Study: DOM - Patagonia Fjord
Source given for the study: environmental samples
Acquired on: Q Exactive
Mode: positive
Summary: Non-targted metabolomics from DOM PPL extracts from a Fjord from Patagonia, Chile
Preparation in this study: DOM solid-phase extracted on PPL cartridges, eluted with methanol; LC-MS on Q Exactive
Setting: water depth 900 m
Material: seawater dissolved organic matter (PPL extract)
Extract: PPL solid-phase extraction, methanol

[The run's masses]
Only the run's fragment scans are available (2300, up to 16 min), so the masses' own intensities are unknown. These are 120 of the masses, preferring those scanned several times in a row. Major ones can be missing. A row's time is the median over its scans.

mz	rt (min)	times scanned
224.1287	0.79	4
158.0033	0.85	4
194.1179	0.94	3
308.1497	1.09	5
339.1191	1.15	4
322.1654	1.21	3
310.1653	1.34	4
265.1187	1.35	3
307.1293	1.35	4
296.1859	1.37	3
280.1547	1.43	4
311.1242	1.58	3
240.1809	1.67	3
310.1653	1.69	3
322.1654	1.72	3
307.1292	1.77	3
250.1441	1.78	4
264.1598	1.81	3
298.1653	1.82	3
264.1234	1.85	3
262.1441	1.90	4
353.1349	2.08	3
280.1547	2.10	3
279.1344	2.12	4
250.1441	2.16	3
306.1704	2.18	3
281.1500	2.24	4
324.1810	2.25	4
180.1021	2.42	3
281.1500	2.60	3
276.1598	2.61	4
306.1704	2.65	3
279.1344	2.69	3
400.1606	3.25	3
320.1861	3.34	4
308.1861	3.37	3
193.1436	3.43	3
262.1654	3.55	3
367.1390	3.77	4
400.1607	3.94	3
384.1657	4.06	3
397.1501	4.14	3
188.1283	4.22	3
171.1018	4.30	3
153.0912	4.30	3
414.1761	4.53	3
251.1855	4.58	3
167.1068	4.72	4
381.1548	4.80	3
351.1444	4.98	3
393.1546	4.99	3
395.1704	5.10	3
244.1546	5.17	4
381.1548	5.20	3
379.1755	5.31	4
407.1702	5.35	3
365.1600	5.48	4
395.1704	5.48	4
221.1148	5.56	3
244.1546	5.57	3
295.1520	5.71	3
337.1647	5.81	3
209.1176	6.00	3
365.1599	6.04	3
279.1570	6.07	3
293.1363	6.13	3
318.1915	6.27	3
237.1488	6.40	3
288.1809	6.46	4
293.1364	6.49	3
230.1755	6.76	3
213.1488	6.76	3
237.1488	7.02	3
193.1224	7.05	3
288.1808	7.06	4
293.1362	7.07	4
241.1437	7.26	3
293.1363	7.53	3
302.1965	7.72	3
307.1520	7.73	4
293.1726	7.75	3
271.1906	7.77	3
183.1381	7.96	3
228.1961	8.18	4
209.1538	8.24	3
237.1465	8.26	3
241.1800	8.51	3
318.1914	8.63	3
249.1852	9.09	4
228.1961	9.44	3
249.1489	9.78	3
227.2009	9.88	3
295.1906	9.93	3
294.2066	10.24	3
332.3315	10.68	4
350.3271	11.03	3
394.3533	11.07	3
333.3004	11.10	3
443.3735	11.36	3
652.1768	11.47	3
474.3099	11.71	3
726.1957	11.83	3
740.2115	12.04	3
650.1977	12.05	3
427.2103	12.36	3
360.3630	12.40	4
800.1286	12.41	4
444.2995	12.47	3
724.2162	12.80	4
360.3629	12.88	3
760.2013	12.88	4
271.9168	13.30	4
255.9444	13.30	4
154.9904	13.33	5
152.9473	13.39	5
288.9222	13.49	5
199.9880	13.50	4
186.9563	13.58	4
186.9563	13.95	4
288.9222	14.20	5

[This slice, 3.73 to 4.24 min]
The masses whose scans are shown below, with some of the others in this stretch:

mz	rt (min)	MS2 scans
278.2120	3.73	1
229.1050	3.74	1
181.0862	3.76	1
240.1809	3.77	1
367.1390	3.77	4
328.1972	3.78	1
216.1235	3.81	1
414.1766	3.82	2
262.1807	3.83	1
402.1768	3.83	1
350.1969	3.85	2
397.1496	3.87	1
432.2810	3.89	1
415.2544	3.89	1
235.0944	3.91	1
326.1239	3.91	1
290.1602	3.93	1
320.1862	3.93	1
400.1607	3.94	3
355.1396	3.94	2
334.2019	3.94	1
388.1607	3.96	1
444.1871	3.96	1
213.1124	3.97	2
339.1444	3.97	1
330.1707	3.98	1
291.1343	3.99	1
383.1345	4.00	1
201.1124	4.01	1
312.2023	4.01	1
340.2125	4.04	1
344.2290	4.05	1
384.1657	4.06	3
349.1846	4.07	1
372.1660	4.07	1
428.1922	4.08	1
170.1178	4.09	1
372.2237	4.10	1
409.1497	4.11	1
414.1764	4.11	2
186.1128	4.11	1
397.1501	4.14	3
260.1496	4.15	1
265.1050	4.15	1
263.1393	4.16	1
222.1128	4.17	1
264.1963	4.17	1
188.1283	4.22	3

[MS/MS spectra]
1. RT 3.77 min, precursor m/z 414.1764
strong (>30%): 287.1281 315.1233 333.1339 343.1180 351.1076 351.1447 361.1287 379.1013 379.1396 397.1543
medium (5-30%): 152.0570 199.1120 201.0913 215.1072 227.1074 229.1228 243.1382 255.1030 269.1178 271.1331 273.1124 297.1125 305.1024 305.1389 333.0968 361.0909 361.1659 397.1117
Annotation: Mass differences fit H2O + NH3 to 379.1396. Ranked ion formulas (unconfirmed): C19H28NO9+, score 0.61. If right, neutral C19H24O9, [M+NH4]+.

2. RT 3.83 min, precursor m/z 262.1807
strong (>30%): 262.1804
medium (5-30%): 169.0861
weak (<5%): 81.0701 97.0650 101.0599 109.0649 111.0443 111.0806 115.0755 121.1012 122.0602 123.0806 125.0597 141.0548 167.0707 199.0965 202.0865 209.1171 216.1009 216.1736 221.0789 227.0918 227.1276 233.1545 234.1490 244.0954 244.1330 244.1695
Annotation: Mass differences fit H2O to 244.1695. Tentative composition C16H24NO2+.

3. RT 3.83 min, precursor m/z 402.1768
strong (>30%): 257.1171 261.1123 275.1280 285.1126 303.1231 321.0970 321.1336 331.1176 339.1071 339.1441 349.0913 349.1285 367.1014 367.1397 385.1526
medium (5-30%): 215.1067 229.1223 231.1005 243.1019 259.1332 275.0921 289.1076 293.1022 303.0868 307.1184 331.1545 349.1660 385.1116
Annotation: Likely formula C18H24O9 ([M+NH4]+, ion C18H28NO9+).

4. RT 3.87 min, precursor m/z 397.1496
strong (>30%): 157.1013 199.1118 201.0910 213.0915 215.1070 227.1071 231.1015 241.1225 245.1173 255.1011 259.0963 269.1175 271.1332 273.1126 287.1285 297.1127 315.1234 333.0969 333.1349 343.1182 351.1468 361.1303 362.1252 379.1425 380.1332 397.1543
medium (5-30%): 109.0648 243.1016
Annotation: Mass differences fit 3 H2O to 343.1182. Small ions: 157.1013 C12H13+, 109.0648 C7H9O+.

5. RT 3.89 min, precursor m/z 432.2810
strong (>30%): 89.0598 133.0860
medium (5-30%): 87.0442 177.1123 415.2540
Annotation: Mass differences fit NH3 to 415.2540. [M+NH4]+ of C18H38O10, probably Nonaethylene glycol, OCCOCCOCCOCCOCCOCCOCCOCCOCCO.
Structure candidates for C18H38O10 [M+NH4]+, most likely first: 0.88 Nonaethylene glycol, OCCOCCOCCOCCOCCOCCOCCOCCOCCO | 0.12 other

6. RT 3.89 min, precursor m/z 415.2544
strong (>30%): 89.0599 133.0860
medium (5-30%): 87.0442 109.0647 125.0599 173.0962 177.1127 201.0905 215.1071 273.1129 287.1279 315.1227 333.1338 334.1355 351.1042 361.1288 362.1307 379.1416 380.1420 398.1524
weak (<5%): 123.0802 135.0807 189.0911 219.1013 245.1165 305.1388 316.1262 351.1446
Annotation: Appears at about the same time as scan 5, and the two masses fit one molecule, C18H38O10, as [M+NH4]+ there and [M+H]+ here. Tentatively Nonaethylene glycol, OCCOCCOCCOCCOCCOCCOCCOCCOCCO or a related isomer (C18H38O10, [M+H]+). This ion alone may not settle the call.

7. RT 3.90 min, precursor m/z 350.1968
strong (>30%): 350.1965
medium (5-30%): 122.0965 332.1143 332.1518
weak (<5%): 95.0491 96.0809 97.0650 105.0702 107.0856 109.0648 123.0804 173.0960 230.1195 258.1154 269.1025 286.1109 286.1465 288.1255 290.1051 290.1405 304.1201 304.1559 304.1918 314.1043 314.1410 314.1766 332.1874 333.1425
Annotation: Mass differences fit 2 H2O to 314.1766, CH2O2 to 304.1918, C2H6O to 304.1559. Small ions: 122.0965 C8H12N+, 109.0648 C7H9O+, 107.0856 C8H11+, 96.0809 C6H10N+, 95.0491 C6H7O+.

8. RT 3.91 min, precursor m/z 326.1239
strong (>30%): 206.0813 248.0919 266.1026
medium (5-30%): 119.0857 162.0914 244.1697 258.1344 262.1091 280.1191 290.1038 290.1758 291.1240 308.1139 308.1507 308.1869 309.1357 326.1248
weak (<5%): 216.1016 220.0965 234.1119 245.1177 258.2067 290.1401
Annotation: Mass differences fit H2O to 308.1139, C2H4O2 to 266.1026. Tentatively O=C(O)CCCC(NC(Cc1ccc(O)cc1)C(=O)O)C(=O)O or a related isomer (C15H19NO7, [M+H]+).
Structure candidates for C15H19NO7 [M+H]+, most likely first: 0.29 O=C(O)CCCC(NC(Cc1ccc(O)cc1)C(=O)O)C(=O)O | 0.18 CC(=O)OC(C)C(NC(Cc1ccc(O)cc1)C(=O)O)C(=O)O | 0.53 other

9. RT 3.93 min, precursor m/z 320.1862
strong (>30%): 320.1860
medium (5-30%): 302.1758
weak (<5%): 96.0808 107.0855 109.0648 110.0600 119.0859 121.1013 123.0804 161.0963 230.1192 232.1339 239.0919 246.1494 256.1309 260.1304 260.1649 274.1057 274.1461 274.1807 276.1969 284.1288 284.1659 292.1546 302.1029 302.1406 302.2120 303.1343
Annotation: Mass differences fit H2O to 302.1758, 2 H2O to 284.1659, CH2O2 to 274.1807, C2H4O2 to 260.1649. Tentative composition C18H26NO4+.

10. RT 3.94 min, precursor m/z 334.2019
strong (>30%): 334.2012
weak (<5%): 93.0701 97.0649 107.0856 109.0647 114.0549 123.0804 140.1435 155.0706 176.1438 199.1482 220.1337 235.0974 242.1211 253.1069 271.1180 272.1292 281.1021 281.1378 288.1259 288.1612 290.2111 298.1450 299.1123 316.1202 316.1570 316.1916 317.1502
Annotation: Mass differences fit H2O to 316.1916, CO2 to 290.2111. Likely formula C19H27NO4 ([M+H]+, ion C19H28NO4+).

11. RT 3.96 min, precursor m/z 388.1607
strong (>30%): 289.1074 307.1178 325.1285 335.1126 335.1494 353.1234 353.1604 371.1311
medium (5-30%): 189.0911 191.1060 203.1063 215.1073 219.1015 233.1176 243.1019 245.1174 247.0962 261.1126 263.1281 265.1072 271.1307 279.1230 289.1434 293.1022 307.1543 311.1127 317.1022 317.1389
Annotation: Likely formula C17H22O9 ([M+NH4]+, ion C17H26NO9+).

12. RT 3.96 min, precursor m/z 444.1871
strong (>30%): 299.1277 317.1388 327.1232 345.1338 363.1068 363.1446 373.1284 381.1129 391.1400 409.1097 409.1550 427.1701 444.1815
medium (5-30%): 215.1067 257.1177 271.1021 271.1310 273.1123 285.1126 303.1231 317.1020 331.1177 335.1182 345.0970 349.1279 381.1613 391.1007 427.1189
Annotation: Likely formula C20H26O10 ([M+NH4]+, ion C20H30NO10+).

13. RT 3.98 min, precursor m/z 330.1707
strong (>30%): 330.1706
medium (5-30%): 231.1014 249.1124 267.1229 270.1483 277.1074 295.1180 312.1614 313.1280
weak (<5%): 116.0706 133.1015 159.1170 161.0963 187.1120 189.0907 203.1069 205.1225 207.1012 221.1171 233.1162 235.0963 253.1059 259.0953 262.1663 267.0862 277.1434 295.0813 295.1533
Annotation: Mass differences fit C2H4O2 to 270.1483. Tentative composition C19H24NO4+.

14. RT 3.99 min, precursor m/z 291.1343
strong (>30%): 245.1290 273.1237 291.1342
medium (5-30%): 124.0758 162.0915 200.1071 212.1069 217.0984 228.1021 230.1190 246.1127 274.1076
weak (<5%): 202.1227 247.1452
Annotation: Ion formula C15H19N2O4+; adduct and structure open.

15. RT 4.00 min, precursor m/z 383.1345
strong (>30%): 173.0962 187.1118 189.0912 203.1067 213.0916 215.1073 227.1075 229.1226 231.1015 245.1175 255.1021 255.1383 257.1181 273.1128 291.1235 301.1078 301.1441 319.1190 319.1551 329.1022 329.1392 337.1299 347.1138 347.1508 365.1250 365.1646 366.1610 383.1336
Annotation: Mass differences fit 2 H2O to 347.1138, 3 H2O to 329.1022, CH2O2 + H2O to 319.1190. Likely formula C18H22O9 ([M+H]+, ion C18H23O9+).

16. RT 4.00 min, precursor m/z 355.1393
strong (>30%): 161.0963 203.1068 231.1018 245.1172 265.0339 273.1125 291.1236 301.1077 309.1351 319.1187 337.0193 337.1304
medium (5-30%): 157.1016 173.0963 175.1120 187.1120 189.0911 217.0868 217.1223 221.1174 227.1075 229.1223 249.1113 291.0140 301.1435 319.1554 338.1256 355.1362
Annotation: Mass differences fit 2 H2O to 319.1187, 3 H2O to 301.1077, CH2O2 + H2O to 291.1236. Likely formula C17H22O8 ([M+H]+, ion C17H23O8+).

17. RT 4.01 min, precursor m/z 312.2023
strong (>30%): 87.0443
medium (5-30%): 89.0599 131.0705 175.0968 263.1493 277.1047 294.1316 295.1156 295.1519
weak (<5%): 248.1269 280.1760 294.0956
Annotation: Likely formula C13H26O7 ([M+NH4]+, ion C13H30NO7+). This scan alone may not settle the call.

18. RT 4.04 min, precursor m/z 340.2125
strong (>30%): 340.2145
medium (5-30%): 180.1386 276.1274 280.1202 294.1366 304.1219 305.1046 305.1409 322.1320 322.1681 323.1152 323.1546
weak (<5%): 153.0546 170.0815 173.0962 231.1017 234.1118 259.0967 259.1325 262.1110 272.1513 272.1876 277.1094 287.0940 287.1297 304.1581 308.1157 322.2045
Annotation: Small ions: 170.0815 C8H12NO3+, 153.0546 C8H9O3+.

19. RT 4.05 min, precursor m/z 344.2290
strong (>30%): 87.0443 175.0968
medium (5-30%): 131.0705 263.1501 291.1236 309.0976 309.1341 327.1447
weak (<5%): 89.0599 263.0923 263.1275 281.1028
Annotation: Tentatively heptaethylene glycol, OCCOCCOCCOCCOCCOCCOCCO or a related isomer (C14H30O8, [M+NH4]+).
Structure candidates for C14H30O8 [M+NH4]+, most likely first: 0.34 heptaethylene glycol, OCCOCCOCCOCCOCCOCCOCCO | 0.66 other

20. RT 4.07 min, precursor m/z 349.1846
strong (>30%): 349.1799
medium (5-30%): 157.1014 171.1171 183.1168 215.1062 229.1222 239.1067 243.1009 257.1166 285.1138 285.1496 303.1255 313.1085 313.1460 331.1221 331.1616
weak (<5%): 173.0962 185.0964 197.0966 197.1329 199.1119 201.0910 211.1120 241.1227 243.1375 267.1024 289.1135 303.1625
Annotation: Elutes with scan 19, and the two masses fit one molecule, C14H30O8, as [M+NH4]+ there and [M+Na]+ here. Going by this scan only: Small ions: 171.1171 C13H15+, 157.1014 C12H13+.

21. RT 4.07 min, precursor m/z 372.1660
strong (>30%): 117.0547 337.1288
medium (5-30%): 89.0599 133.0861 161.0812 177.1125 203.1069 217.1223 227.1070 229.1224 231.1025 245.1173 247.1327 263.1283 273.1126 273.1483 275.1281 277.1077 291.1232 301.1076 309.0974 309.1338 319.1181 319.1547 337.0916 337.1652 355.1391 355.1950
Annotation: Mass differences fit NH3 to 355.1391, H2O + NH3 to 337.1288. Likely formula C17H22O8 ([M+NH4]+, ion C17H26NO8+).

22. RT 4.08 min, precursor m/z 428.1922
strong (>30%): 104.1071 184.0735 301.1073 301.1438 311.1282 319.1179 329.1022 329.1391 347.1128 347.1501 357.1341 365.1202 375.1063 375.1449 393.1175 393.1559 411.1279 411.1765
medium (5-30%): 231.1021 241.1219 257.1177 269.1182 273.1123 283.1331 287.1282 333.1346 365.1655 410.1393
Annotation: Mass differences fit H2O + NH3 to 393.1559. Small ions: 104.1071 C5H14NO+. Commonly read as 104.1071 (choline), though other structures fit.

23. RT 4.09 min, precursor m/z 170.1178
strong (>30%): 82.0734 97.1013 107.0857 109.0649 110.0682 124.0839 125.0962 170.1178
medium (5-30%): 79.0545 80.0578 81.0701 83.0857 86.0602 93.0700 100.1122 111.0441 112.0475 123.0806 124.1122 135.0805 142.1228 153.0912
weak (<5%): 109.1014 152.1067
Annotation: Mass differences fit H2O + NH3 to 135.0805, CH3NO to 125.0962, CH2O2 to 124.1122, C3H9NO2 to 79.0545. Ion formula C9H16NO2+; adduct and structure open.

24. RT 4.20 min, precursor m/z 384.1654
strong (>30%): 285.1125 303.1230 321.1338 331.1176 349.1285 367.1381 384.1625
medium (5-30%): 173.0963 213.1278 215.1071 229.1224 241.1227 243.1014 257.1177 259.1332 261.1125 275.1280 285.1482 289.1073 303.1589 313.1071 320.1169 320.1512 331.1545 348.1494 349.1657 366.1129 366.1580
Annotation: Ion formula C18H26NO8+; adduct and structure open.

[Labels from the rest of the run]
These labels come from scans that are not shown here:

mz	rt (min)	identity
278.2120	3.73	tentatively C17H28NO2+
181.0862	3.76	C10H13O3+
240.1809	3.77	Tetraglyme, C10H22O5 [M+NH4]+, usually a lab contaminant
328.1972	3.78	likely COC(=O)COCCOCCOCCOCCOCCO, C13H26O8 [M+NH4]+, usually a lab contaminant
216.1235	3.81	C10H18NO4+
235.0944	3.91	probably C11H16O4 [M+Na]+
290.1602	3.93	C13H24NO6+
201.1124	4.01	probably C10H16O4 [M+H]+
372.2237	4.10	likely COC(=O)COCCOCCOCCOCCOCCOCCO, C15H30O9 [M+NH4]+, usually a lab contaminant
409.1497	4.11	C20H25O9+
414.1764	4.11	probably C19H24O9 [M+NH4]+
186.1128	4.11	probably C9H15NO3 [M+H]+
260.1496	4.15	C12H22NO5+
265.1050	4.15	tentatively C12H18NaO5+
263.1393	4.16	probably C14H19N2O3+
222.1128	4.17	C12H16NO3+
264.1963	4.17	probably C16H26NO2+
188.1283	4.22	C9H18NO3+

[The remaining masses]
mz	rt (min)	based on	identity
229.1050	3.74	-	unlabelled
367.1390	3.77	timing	probably [M+H-H2O]+ of the molecule that gives 402.1768 (C18H24O9)
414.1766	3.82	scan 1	unlabelled
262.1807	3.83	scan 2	tentatively C16H24NO2+
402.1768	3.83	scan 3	probably C18H24O9 [M+NH4]+
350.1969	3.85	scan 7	unlabelled
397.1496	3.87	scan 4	unlabelled
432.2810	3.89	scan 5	likely Nonaethylene glycol, C18H38O10 [M+NH4]+, usually a lab contaminant
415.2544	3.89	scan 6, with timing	probably [M+H]+ of the molecule that gives 432.2810 (likely Nonaethylene glycol), usually a lab contaminant
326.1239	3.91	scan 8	tentatively O=C(O)CCCC(NC(Cc1ccc(O)cc1)C(=O)O)C(=O)O or an isomer, C15H19NO7 [M+H]+
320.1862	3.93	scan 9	tentatively C18H26NO4+
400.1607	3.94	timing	probably [M+NH4]+ of the molecule that gives 383.1345 (C18H22O9)
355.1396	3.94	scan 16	probably C17H22O8 [M+H]+
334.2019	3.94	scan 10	probably C19H27NO4 [M+H]+
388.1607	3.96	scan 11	probably C17H22O9 [M+NH4]+
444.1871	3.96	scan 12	probably C20H26O10 [M+NH4]+
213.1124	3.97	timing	probably [M+H]+ of the molecule that gives 235.0944 (C11H16O4)
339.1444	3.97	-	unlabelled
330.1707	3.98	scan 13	tentatively C19H24NO4+
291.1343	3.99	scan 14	C15H19N2O4+
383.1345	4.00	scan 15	probably C18H22O9 [M+H]+
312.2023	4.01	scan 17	probably C13H26O7 [M+NH4]+
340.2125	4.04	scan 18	unlabelled
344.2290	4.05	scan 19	tentatively heptaethylene glycol or an isomer, C14H30O8 [M+NH4]+, usually a lab contaminant
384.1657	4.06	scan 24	C18H26NO8+
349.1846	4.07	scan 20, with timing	probably [M+Na]+ of the molecule that gives 344.2290 (tentatively heptaethylene glycol or an isomer), usually a lab contaminant
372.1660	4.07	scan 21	probably C17H22O8 [M+NH4]+
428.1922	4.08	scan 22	unlabelled
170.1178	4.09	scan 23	C9H16NO2+
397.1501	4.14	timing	probably [M+H]+ of the molecule that gives 414.1764 (C19H24O9)

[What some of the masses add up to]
- At 3.83 min, 2 masses probably come from one molecule, C18H24O9: 402.1768 [M+NH4]+ and 367.1390 [M+H-H2O]+.
- At 3.89 min, 2 masses probably come from one molecule, likely Nonaethylene glycol (C18H38O10), usually a lab contaminant: 432.2810 [M+NH4]+ and 415.2544 [M+H]+.
- At 3.91 min, 2 masses probably come from one molecule, C11H16O4: 235.0944 [M+Na]+ and 213.1124 [M+H]+.
- At 4.00 min, 2 masses probably come from one molecule, C18H22O9: 383.1345 [M+H]+ and 400.1607 [M+NH4]+.
- At 4.05 min, 2 masses probably come from one molecule, tentatively heptaethylene glycol or an isomer (C14H30O8), usually a lab contaminant: 344.2290 [M+NH4]+ and 349.1846 [M+Na]+.
- At 4.11 min, 2 masses probably come from one molecule, C19H24O9: 414.1764 [M+NH4]+ and 397.1501 [M+H]+.